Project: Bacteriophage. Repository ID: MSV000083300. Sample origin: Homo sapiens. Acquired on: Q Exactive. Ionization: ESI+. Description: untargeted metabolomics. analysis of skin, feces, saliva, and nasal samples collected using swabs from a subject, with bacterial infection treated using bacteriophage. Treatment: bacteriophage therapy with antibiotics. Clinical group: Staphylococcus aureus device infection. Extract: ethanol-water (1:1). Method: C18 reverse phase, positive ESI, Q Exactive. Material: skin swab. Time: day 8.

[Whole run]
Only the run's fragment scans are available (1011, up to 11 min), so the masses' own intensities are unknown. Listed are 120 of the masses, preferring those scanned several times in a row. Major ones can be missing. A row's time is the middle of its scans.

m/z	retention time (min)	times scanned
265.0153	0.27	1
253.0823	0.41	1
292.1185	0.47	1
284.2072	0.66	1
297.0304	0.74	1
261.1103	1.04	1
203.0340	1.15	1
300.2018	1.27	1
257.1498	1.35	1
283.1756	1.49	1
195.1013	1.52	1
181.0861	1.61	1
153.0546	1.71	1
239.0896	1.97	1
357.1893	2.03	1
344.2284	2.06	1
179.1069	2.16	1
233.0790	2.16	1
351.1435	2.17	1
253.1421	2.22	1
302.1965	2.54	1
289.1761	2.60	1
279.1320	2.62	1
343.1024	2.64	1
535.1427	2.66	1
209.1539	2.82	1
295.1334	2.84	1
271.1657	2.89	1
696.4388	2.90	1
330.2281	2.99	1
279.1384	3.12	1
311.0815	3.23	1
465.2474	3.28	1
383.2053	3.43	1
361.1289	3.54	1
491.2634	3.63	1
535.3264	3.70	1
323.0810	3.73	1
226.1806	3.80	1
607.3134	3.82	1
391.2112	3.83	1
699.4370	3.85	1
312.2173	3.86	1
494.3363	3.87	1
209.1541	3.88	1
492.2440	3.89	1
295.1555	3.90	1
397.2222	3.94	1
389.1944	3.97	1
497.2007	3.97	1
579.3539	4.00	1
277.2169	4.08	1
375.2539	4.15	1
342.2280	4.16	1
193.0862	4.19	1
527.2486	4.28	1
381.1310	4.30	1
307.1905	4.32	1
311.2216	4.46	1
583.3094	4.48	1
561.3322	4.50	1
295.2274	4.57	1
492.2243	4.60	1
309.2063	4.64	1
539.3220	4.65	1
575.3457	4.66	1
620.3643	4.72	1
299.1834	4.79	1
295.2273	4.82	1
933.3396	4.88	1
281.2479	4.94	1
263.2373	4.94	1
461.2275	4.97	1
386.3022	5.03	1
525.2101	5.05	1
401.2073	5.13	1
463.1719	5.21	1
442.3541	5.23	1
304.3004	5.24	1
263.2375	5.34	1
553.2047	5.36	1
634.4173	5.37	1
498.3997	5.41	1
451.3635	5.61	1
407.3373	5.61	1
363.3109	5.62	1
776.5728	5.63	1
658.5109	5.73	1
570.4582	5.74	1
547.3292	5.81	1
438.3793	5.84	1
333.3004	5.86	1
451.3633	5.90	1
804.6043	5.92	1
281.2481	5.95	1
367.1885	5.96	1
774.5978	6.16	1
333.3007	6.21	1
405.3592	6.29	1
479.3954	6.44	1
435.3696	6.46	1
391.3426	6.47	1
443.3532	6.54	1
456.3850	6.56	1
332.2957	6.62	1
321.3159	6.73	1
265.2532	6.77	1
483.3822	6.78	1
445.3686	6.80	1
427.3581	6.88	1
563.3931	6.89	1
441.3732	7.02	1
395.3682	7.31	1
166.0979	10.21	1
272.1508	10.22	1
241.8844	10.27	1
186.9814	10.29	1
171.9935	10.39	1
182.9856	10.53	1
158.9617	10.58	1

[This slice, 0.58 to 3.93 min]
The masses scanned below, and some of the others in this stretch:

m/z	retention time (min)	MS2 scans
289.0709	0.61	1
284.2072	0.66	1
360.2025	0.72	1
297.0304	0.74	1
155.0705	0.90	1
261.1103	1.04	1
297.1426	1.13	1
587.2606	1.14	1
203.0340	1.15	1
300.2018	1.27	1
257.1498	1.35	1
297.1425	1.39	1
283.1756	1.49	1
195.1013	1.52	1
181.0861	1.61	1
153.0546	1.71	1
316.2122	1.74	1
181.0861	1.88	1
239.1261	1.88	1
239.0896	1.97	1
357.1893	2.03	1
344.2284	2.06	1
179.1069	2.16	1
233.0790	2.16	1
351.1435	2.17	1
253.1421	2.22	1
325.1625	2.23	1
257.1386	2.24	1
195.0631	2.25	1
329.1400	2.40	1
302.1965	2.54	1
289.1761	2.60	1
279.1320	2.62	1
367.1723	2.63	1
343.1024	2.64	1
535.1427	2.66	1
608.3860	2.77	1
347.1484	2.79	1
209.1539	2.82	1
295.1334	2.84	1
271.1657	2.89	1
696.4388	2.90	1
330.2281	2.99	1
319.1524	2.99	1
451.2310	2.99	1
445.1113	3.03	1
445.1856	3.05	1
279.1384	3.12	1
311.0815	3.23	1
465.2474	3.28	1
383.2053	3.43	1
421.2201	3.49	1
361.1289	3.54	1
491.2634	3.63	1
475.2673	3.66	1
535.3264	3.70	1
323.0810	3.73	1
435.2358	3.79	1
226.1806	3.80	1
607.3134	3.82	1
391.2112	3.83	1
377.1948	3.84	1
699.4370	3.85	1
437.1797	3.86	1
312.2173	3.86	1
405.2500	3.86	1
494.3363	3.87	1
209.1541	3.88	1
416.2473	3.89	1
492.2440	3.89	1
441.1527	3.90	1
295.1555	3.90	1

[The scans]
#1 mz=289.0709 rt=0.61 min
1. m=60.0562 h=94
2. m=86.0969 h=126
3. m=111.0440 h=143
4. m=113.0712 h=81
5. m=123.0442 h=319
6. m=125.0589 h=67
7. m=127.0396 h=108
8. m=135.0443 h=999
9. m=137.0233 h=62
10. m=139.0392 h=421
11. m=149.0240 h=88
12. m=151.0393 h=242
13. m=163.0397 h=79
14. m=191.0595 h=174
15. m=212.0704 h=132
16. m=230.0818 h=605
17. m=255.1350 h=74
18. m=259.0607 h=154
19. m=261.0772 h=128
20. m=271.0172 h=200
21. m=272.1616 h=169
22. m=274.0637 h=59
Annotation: Precursor loses CO to 261.0772, CH2O to 259.0607. Low-mass fragments fit 139.0392 C7H7O3+, 127.0396 C6H7O3+, 123.0442 C7H7O2+, 113.0712 C5H9N2O+, 111.0440 C6H7O2+, 86.0969 C5H12N+.

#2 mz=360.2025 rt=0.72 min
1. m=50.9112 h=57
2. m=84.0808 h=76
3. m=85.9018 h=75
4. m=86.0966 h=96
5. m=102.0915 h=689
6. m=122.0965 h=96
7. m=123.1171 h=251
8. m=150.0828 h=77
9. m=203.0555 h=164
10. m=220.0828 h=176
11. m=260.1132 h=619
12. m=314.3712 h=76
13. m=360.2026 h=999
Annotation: Best ion formula, uncertain: C17H30NO7+. This spectrum alone may not be enough to confirm it.
Peaks: 360.2026: C17H30NO7+ (precursor); 260.1132: C11H18NO6+; 220.0828: C8H14NO6+; 203.0555: C8H11O6+; 123.1171: C9H15+; 122.0965: C8H12N+; 102.0915: C5H12NO+; 86.0966: C5H12N+; 84.0808: C5H10N+

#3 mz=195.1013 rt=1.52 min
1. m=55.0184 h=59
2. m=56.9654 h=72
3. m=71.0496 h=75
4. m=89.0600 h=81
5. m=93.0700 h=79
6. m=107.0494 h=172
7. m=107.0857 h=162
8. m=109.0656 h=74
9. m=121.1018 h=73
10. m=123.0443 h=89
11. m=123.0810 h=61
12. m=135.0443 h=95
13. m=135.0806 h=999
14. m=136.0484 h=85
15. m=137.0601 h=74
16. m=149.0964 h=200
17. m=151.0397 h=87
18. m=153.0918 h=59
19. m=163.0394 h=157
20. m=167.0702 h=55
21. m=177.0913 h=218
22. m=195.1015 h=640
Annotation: C11H15O3+; most likely C11H14O3 as [M+H]+. No structure assigned.
Peaks: 195.1015: C11H15O3+ (precursor); 177.0913: C11H13O2+; 167.0702: C9H11O3+; 153.0918: C9H13O2+; 151.0397: C8H7O3+; 149.0964: C10H13O+; 137.0601: C8H9O2+; 135.0806: C9H11O+; 135.0443: C8H7O2+; 123.0810: C8H11O+; 123.0443: C7H7O2+; 121.1018: C9H13+; 109.0656: C7H9O+; 107.0857: C8H11+; 107.0494: C7H7O+; 93.0700: C7H9+; 71.0496: C4H7O+; 55.0184: C3H3O+

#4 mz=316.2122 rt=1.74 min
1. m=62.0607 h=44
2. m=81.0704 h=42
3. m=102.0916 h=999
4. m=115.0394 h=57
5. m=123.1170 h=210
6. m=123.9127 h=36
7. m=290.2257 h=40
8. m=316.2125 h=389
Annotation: C16H30NO5+; most likely C16H29NO5 as [M+H]+. No structure assigned.
Ranked candidates for C16H29NO5 [M+H]+: COC(=O)CCC(=O)OCCN1C(C)(C)CC(O)CC1(C)C: 0.11; CC1(C)CC(OC(=O)CCCC(=O)O)CC(C)(C)N1CCO (in silico): 0.03; COC(=O)CCC(=O)OC1CC(C)(C)N(CCO)C(C)(C)C1 (in silico): 0.03; not listed: 0.83
Peaks: 316.2125: C16H30NO5+ (precursor); 123.1170: C9H15+; 115.0394: C5H7O3+; 102.0916: C5H12NO+; 81.0704: C6H9+; 62.0607: C2H8NO+

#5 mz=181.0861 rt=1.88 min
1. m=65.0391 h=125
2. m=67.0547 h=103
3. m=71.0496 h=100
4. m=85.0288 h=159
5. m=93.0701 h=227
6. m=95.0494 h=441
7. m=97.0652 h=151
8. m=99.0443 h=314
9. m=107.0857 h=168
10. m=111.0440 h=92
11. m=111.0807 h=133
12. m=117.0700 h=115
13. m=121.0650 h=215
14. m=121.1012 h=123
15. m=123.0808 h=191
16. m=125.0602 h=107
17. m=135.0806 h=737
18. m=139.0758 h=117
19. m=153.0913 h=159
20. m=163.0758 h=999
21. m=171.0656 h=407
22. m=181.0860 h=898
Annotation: Ion formula C10H13O3+; adduct and structure open.
Peaks: 181.0860: C10H13O3+ (precursor); 163.0758: C10H11O2+; 153.0913: C9H13O2+; 139.0758: C8H11O2+; 135.0806: C9H11O+; 125.0602: C7H9O2+; 123.0808: C8H11O+; 121.0650: C8H9O+; 117.0700: C9H9+; 111.0807: C7H11O+; 111.0440: C6H7O2+; 107.0857: C8H11+; 99.0443: C5H7O2+; 97.0652: C6H9O+; 95.0494: C6H7O+; 93.0701: C7H9+; 85.0288: C4H5O2+; 71.0496: C4H7O+; 67.0547: C5H7+; 65.0391: C5H5+

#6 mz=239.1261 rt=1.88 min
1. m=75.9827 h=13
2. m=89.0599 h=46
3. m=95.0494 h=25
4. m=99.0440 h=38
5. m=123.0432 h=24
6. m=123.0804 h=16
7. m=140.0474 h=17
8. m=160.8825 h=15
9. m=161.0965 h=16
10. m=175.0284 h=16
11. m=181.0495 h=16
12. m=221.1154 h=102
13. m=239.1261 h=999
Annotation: C11H20NaO4+; most likely C11H20O4 as [M+Na]+. No structure assigned.
Peaks: 239.1261: C11H20NaO4+ (precursor); 221.1154: C11H18NaO3+; 161.0965: C11H13O+; 123.0804: C8H11O+; 99.0440: C5H7O2+; 95.0494: C6H7O+; 89.0599: C4H9O2+

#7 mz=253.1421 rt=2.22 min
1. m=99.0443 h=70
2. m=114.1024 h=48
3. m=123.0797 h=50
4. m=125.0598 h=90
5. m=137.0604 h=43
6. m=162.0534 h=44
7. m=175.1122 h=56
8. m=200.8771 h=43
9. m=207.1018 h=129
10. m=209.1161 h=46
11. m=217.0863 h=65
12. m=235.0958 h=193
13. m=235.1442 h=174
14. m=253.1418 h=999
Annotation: Low-mass fragments fit 125.0598 C7H9O2+, 114.1024 C5H12N3+, 99.0443 C5H7O2+.

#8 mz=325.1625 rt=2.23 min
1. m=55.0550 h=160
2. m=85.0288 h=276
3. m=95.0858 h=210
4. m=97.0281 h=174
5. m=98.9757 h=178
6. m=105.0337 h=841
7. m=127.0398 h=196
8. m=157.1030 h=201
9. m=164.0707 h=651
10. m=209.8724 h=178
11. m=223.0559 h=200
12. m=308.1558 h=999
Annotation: Ion formula C15H26NaO6+; adduct and structure open. A better scan would help confirm this. Some main peaks are unassigned, so the spectrum may be mixed.

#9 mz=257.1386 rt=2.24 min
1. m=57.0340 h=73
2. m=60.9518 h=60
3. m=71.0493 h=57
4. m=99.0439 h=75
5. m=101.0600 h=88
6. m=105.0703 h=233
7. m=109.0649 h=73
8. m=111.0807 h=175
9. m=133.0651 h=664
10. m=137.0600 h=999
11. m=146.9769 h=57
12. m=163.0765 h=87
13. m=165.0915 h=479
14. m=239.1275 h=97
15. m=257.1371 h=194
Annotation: Tentatively 2-[4-(3-Hydroxypropyl)-2-methoxyphenoxy]-1,3-propanediol, COc1cc(CCCO)ccc1OC(CO)CO (C13H20O5, [M+H]+). Likely class: Phenol ethers.
Ranked candidates for C13H20O5 [M+H]+: 2-[4-(3-Hydroxypropyl)-2-methoxyphenoxy]-1,3-propanediol, COc1cc(CCCO)ccc1OC(CO)CO: 0.63; not listed: 0.37
Peaks: 257.1371: C13H21O5+ (precursor); 239.1275: C13H19O4+; 165.0915: C10H13O2+; 163.0765: C10H11O2+; 137.0600: C8H9O2+; 133.0651: C9H9O+; 111.0807: C7H11O+; 109.0649: C7H9O+; 105.0703: C8H9+; 101.0600: C5H9O2+; 99.0439: C5H7O2+; 71.0493: C4H7O+; 57.0340: C3H5O+

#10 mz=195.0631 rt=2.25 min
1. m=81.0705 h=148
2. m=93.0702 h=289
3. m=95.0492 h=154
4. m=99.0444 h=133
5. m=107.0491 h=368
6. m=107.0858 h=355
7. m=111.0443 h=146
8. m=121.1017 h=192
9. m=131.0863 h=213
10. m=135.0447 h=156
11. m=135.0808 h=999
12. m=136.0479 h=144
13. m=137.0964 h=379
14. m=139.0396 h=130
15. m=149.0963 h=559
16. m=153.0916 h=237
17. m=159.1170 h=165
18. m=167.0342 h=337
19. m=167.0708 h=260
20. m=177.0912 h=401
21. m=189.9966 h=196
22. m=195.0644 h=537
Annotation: Best ion formula, uncertain: C8H12NaO4+. A better scan would help confirm this.

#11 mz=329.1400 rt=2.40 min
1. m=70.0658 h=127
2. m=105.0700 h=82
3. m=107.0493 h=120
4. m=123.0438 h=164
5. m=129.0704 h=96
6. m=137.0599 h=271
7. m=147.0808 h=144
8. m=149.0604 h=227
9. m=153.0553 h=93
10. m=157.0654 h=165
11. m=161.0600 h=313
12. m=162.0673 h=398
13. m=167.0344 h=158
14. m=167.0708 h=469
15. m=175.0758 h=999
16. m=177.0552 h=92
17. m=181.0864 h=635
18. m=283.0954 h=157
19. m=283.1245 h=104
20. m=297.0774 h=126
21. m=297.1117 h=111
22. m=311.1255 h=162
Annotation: Low-mass fragments fit 153.0553 C8H9O3+, 129.0704 C10H9+, 107.0493 C7H7O+, 105.0700 C8H9+, 70.0658 C4H8N+.

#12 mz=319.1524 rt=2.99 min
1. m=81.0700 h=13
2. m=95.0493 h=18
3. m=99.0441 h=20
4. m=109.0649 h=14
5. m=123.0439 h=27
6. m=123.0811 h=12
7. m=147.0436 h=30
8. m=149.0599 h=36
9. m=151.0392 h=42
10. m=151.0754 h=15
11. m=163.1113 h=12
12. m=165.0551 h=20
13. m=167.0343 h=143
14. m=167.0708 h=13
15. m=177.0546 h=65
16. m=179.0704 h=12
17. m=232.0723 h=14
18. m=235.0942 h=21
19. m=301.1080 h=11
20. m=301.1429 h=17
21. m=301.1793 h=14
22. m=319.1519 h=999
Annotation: C16H24NaO5+; most likely C16H24O5 as [M+Na]+. No structure assigned.
Peaks: 319.1519: C16H24NaO5+ (precursor); 301.1429: C16H22NaO4+; 235.0942: C11H16NaO4+; 179.0704: C10H11O3+; 177.0546: C10H9O3+; 167.0708: C9H11O3+; 167.0343: C8H7O4+; 165.0551: C9H9O3+; 163.1113: C11H15O+; 151.0754: C9H11O2+; 151.0392: C8H7O3+; 149.0599: C9H9O2+; 147.0436: C9H7O2+; 123.0811: C8H11O+; 123.0439: C7H7O2+; 109.0649: C7H9O+; 99.0441: C5H7O2+; 95.0493: C6H7O+; 81.0700: C6H9+

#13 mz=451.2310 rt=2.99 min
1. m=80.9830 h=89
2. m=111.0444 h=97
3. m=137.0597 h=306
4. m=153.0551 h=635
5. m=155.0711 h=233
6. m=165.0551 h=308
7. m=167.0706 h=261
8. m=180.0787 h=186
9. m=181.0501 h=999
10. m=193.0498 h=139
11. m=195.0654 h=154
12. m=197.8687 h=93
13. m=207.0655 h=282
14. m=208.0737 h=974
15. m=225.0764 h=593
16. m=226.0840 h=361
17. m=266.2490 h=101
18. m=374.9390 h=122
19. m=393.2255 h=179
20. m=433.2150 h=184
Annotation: Best ion formula, uncertain: C22H36NaO8+. A better scan would help confirm this.
Peaks: 393.2255: C20H34NaO6+; 226.0840: C11H14O5+•; 225.0764: C11H13O5+; 208.0737: C11H12O4+•; 207.0655: C11H11O4+; 195.0654: C10H11O4+; 193.0498: C10H9O4+; 181.0501: C9H9O4+; 180.0787: C10H12O3+•; 167.0706: C9H11O3+; 165.0551: C9H9O3+; 155.0711: C8H11O3+; 153.0551: C8H9O3+; 137.0597: C8H9O2+; 111.0444: C6H7O2+

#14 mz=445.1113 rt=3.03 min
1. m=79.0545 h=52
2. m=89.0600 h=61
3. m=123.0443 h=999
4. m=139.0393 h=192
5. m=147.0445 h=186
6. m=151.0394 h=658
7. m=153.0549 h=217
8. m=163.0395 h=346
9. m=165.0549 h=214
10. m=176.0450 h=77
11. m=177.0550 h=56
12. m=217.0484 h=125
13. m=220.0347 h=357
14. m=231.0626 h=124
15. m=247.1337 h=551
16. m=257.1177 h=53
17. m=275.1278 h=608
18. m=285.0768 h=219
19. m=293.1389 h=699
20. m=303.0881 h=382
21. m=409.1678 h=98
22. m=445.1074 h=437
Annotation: C20H22NaO10+; most likely C20H22O10 as [M+Na]+. No structure assigned.
Peaks: 445.1074: C20H22NaO10+ (precursor); 303.0881: C16H15O6+; 293.1389: C16H21O5+; 285.0768: C16H13O5+; 275.1278: C16H19O4+; 257.1177: C16H17O3+; 247.1337: C15H19O3+; 231.0626: C11H12NaO4+; 220.0347: C9H9NaO5+•; 217.0484: C10H10NaO4+; 177.0550: C10H9O3+; 165.0549: C9H9O3+; 163.0395: C9H7O3+; 153.0549: C8H9O3+; 151.0394: C8H7O3+; 147.0445: C9H7O2+; 139.0393: C7H7O3+; 123.0443: C7H7O2+; 89.0600: C4H9O2+; 79.0545: C6H7+

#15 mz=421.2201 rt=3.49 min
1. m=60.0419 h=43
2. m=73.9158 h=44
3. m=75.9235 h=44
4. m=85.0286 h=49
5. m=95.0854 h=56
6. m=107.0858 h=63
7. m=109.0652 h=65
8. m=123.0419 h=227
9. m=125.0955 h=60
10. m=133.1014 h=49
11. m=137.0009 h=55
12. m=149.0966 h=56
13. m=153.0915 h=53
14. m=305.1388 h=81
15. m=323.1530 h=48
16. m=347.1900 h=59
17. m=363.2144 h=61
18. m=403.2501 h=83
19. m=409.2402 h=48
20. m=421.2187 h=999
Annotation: Best ion formula, uncertain: C21H34NaO7+.
Peaks: 421.2187: C21H34NaO7+ (precursor); 363.2144: C19H32NaO5+; 153.0915: C9H13O2+; 149.0966: C10H13O+; 133.1014: C10H13+; 125.0955: C8H13O+; 123.0419: C5H8NaO2+; 109.0652: C7H9O+; 107.0858: C8H11+; 95.0854: C7H11+; 85.0286: C4H5O2+

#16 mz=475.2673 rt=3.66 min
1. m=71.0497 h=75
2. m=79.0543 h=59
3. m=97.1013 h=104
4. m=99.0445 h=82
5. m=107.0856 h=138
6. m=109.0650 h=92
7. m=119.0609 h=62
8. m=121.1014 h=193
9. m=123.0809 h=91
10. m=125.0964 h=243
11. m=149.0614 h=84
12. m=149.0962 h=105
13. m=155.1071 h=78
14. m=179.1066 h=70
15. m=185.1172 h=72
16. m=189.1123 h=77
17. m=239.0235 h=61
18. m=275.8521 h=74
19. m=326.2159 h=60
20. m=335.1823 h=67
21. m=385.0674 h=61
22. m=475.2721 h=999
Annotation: Low-mass fragments fit 155.1071 C9H15O2+, 149.0962 C10H13O+, 125.0964 C8H13O+, 123.0809 C8H11O+, 121.1014 C9H13+, 119.0609 C7H7N2+, 109.0650 C7H9O+, 107.0856 C8H11+, 99.0445 C5H7O2+, 97.1013 C7H13+, 79.0543 C6H7+, 71.0497 C4H7O+.

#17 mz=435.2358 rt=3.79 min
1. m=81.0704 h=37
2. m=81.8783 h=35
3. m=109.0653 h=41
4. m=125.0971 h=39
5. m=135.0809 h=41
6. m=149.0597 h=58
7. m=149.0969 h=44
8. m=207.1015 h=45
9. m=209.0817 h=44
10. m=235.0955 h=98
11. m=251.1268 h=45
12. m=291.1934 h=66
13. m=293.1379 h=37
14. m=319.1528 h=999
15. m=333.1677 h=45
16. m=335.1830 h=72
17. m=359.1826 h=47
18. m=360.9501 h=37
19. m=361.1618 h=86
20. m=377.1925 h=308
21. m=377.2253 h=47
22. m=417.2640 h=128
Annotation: Best ion formula, uncertain: C22H36NaO7+.
Peaks: 361.1618: C18H26NaO6+; 359.1826: C19H28NaO5+; 335.1830: C17H28NaO5+; 333.1677: C17H26NaO5+; 319.1528: C16H24NaO5+; 291.1934: C16H28NaO3+; 251.1268: C12H20NaO4+; 235.0955: C11H16NaO4+; 209.0817: C11H13O4+; 207.1015: C12H15O3+; 149.0969: C10H13O+; 149.0597: C9H9O2+; 135.0809: C9H11O+; 109.0653: C7H9O+

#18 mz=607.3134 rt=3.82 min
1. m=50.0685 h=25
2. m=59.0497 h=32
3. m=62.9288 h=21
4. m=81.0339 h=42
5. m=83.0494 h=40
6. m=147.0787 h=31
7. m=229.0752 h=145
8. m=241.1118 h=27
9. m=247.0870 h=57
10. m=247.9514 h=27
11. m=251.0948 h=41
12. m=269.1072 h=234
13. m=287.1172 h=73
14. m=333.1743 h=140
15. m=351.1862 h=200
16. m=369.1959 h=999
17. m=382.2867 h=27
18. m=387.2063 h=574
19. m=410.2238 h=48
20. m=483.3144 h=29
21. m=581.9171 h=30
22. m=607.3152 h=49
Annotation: C33H43N4O7+; most likely C33H42N4O7 as [M+H]+. No structure assigned. A better scan would help confirm this.
Peaks: 607.3152: C33H43N4O7+ (precursor); 410.2238: C27H28N3O+; 387.2063: C25H27N2O2+; 369.1959: C25H25N2O+; 351.1862: C25H23N2+; 333.1743: C22H23NO2+•; 269.1072: C19H13N2+; 247.0870: C16H11N2O+; 81.0339: C5H5O+

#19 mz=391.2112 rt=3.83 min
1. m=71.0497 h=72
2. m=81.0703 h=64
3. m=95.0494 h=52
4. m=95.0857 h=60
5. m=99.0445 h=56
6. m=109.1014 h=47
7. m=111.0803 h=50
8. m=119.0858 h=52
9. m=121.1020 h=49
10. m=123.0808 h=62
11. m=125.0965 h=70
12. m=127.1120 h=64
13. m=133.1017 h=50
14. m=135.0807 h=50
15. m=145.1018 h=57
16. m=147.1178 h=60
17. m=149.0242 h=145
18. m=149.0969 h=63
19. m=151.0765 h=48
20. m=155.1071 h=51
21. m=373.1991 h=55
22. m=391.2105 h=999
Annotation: Best ion formula, uncertain: C22H31O6+.
Peaks: 391.2105: C22H31O6+ (precursor); 155.1071: C9H15O2+; 151.0765: C9H11O2+; 149.0969: C10H13O+; 149.0242: C8H5O3+; 147.1178: C11H15+; 145.1018: C11H13+; 135.0807: C9H11O+; 133.1017: C10H13+; 127.1120: C8H15O+; 125.0965: C8H13O+; 123.0808: C8H11O+; 121.1020: C9H13+; 119.0858: C9H11+; 111.0803: C7H11O+; 109.1014: C8H13+; 99.0445: C5H7O2+; 95.0857: C7H11+; 95.0494: C6H7O+; 81.0703: C6H9+; 71.0497: C4H7O+

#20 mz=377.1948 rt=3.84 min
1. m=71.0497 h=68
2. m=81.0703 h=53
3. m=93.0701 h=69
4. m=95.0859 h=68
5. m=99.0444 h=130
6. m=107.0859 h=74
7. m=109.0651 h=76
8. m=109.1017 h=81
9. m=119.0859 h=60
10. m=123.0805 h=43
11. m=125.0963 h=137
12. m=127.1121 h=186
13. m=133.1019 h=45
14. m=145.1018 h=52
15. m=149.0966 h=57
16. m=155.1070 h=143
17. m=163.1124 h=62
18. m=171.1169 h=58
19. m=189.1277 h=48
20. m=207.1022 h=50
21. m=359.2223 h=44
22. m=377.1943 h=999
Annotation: Best ion formula, uncertain: C19H30NaO6+. This ion alone may not settle the call.
Peaks: 377.1943: C19H30NaO6+ (precursor); 207.1022: C12H15O3+; 189.1277: C13H17O+; 171.1169: C13H15+; 163.1124: C11H15O+; 155.1070: C9H15O2+; 149.0966: C10H13O+; 145.1018: C11H13+; 133.1019: C10H13+; 127.1121: C8H15O+; 125.0963: C8H13O+; 123.0805: C8H11O+; 119.0859: C9H11+; 109.1017: C8H13+; 109.0651: C7H9O+; 107.0859: C8H11+; 99.0444: C5H7O2+; 95.0859: C7H11+; 93.0701: C7H9+; 81.0703: C6H9+; 71.0497: C4H7O+

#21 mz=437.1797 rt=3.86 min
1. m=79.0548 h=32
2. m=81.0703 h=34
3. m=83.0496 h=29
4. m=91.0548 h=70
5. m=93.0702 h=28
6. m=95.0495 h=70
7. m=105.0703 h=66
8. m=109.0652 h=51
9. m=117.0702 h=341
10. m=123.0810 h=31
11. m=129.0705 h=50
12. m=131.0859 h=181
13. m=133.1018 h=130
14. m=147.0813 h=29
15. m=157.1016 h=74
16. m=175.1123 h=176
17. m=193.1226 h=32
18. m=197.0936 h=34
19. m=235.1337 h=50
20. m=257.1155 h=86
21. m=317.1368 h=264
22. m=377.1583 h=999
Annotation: Precursor loses C2H4O2 to 377.1583. Low-mass fragments fit 157.1016 C12H13+, 133.1018 C10H13+, 131.0859 C10H11+, 117.0702 C9H9+, 109.0652 C7H9O+, 105.0703 C8H9+, 95.0495 C6H7O+, 91.0548 C7H7+. Tentative formulas, best first: C20H30NaO9+ 0.16.

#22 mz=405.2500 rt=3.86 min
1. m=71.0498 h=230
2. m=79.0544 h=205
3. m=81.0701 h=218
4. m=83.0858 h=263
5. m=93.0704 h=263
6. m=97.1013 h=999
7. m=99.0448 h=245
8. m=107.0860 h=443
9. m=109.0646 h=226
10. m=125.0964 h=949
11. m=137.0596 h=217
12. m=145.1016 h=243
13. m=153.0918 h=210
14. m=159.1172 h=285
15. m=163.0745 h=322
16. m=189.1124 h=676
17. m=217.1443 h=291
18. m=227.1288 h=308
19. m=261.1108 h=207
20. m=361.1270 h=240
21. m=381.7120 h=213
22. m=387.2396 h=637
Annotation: Best ion formula, uncertain: C20H37O8+.
Peaks: 387.2396: C20H35O7+; 227.1288: C12H19O4+; 217.1443: C11H21O4+; 189.1124: C9H17O4+; 159.1172: C12H15+; 153.0918: C9H13O2+; 145.1016: C11H13+; 137.0596: C8H9O2+; 125.0964: C8H13O+; 109.0646: C7H9O+; 107.0860: C8H11+; 99.0448: C5H7O2+; 97.1013: C7H13+; 93.0704: C7H9+; 83.0858: C6H11+; 81.0701: C6H9+; 79.0544: C6H7+; 71.0498: C4H7O+

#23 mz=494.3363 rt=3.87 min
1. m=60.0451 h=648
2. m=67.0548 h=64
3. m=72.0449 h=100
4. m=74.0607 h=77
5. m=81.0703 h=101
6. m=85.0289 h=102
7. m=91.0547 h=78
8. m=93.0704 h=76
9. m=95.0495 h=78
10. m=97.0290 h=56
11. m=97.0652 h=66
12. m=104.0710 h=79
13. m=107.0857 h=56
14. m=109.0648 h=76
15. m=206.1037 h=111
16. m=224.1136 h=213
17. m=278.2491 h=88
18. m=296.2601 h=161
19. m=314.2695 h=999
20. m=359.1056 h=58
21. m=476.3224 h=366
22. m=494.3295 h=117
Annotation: Low-mass fragments fit 109.0648 C7H9O+, 107.0857 C8H11+, 104.0710 C4H10NO2+, 97.0652 C6H9O+, 97.0290 C5H5O2+, 95.0495 C6H7O+, 93.0704 C7H9+, 91.0547 C7H7+, 85.0289 C4H5O2+, 81.0703 C6H9+, 74.0607 C3H8NO+, 72.0449 C3H6NO+, 67.0548 C5H7+, 60.0451 C2H6NO+.

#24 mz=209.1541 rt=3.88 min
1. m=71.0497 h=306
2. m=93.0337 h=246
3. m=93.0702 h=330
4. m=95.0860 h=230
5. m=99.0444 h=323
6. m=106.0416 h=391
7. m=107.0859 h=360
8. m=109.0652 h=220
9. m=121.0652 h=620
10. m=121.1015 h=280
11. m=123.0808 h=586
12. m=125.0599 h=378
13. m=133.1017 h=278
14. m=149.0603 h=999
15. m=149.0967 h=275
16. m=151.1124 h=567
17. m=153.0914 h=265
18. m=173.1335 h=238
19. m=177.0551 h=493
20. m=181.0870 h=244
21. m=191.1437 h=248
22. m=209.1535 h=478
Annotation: Ion formula C13H21O2+; adduct and structure open. May be an in-source fragment.
Peaks: 209.1535: C13H21O2+ (precursor); 191.1437: C13H19O+; 173.1335: C13H17+; 153.0914: C9H13O2+; 151.1124: C10H15O+; 149.0967: C10H13O+; 133.1017: C10H13+; 125.0599: C7H9O2+; 123.0808: C8H11O+; 121.1015: C9H13+; 121.0652: C8H9O+; 109.0652: C7H9O+; 107.0859: C8H11+; 106.0416: C7H6O+•; 99.0444: C5H7O2+; 95.0860: C7H11+; 93.0702: C7H9+; 93.0337: C6H5O+; 71.0497: C4H7O+

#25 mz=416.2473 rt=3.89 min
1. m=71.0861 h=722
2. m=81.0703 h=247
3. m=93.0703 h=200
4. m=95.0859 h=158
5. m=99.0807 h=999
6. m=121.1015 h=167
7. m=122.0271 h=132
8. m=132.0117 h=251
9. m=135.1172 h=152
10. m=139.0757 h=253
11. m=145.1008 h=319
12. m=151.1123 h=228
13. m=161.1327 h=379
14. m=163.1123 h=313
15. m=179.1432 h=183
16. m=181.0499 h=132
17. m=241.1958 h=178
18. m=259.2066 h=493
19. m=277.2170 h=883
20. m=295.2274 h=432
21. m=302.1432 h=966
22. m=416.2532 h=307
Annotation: C21H38NO5S+; most likely C21H37NO5S as [M+H]+. No structure assigned.
Ranked candidates for C21H37NO5S [M+H]+: CCCCCC(=O)CC(C=CCCCCCCCC(=O)O)SCC(N)C(=O)O (in silico): 0.07; CCCCCC(O)C(C=C=CCCCCCCCC(=O)O)SCC(N)C(=O)O (in silico): 0.03; not listed: 0.90
Peaks: 302.1432: C14H24NO4S+; 295.2274: C18H31O3+; 277.2170: C18H29O2+; 259.2066: C18H27O+; 241.1958: C18H25+; 181.0499: C9H9O4+; 179.1432: C12H19O+; 163.1123: C11H15O+; 161.1327: C12H17+; 151.1123: C10H15O+; 145.1008: C11H13+; 139.0757: C8H11O2+; 135.1172: C10H15+; 132.0117: C4H6NO2S+; 122.0271: C3H8NO2S+; 121.1015: C9H13+; 99.0807: C6H11O+; 95.0859: C7H11+; 93.0703: C7H9+; 81.0703: C6H9+; 71.0861: C5H11+

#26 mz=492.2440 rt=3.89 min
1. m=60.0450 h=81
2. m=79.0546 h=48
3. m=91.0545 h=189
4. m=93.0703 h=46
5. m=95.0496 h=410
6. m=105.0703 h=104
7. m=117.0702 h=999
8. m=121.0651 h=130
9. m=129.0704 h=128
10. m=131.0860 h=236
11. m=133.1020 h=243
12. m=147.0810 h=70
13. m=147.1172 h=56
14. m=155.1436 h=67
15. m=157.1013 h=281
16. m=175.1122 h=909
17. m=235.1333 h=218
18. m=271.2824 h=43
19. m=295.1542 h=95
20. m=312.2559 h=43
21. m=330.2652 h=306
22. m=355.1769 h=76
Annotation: Best ion formula, uncertain: C22H38NO11+.
Peaks: 355.1769: C18H27O7+; 330.2652: C18H36NO4+; 295.1542: C16H23O5+; 235.1333: C14H19O3+; 175.1122: C12H15O+; 157.1013: C12H13+; 155.1436: C10H19O+; 147.1172: C11H15+; 147.0810: C10H11O+; 133.1020: C10H13+; 131.0860: C10H11+; 129.0704: C10H9+; 121.0651: C8H9O+; 117.0702: C9H9+; 105.0703: C8H9+; 95.0496: C6H7O+; 93.0703: C7H9+; 91.0545: C7H7+; 79.0546: C6H7+

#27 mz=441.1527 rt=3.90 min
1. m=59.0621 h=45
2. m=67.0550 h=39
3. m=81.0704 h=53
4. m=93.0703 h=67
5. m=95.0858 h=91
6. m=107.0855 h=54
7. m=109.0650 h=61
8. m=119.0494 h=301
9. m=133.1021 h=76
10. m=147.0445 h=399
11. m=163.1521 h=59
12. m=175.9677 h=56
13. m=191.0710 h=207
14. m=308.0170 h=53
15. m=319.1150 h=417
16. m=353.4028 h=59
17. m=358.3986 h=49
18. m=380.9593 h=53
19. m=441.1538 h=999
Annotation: C22H26NaO8+; most likely C22H26O8 as [M+Na]+. No structure assigned.
Peaks: 441.1538: C22H26NaO8+ (precursor); 319.1150: C15H20NaO6+; 191.0710: C11H11O3+; 147.0445: C9H7O2+; 133.1021: C10H13+; 119.0494: C8H7O+; 109.0650: C7H9O+; 107.0855: C8H11+; 95.0858: C7H11+; 93.0703: C7H9+; 81.0704: C6H9+; 67.0550: C5H7+

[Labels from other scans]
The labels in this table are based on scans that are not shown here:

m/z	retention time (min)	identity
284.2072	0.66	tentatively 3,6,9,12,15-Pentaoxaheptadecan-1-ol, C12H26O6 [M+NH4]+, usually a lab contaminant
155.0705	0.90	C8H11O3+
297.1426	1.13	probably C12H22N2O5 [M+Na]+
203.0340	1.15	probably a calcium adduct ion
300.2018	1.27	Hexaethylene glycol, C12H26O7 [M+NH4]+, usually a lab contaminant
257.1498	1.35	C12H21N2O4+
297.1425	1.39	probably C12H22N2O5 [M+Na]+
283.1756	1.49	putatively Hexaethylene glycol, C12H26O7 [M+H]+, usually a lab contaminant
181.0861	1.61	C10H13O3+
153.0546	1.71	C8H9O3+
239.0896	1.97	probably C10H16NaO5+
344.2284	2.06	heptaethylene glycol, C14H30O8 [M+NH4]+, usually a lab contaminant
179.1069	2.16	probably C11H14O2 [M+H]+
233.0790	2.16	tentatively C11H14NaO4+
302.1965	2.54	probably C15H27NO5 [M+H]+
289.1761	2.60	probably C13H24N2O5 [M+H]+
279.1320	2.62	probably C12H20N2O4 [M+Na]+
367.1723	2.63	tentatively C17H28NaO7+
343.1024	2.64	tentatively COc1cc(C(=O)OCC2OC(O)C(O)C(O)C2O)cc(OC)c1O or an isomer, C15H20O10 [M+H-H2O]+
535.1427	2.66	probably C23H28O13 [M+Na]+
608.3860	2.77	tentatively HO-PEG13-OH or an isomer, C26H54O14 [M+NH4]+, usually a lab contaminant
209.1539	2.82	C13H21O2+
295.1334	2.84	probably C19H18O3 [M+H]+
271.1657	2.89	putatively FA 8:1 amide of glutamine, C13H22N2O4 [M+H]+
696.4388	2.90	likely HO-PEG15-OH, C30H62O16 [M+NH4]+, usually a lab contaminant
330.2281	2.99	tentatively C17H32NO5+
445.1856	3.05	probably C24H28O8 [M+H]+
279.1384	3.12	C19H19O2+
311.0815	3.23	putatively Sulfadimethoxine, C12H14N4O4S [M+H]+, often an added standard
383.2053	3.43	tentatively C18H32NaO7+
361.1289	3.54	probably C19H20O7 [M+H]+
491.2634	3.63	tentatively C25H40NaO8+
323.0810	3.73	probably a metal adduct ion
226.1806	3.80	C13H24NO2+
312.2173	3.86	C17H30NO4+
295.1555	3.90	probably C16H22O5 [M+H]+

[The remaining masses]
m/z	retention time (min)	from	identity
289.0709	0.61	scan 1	no label
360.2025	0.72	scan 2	tentatively C17H30NO7+
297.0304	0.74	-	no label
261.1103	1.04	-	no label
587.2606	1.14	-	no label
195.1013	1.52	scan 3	probably C11H14O3 [M+H]+
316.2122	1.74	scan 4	probably C16H29NO5 [M+H]+
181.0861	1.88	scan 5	C10H13O3+
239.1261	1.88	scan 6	probably C11H20O4 [M+Na]+
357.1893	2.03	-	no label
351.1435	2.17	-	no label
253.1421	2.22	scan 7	no label
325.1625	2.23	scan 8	probably C15H26NaO6+ (the spectrum may be mixed)
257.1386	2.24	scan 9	tentatively 2-[4-(3-Hydroxypropyl)-2-methoxyphenoxy]-1,3-propanediol, C13H20O5 [M+H]+
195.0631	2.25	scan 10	tentatively C8H12NaO4+
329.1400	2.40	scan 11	no label
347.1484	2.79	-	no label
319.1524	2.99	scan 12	probably C16H24O5 [M+Na]+
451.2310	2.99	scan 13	tentatively C22H36NaO8+
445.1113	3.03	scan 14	probably C20H22O10 [M+Na]+
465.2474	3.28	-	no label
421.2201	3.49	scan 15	tentatively C21H34NaO7+
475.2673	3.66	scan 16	no label
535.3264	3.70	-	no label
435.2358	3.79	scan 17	tentatively C22H36NaO7+
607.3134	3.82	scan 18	probably C33H42N4O7 [M+H]+
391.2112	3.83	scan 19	tentatively C22H31O6+
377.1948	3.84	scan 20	tentatively C19H30NaO6+
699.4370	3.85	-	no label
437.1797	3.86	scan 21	no label
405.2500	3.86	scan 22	tentatively C20H37O8+
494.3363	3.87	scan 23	no label
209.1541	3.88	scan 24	C13H21O2+
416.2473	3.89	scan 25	probably C21H37NO5S [M+H]+
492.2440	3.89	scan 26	tentatively C22H38NO11+
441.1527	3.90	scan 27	probably C22H26O8 [M+Na]+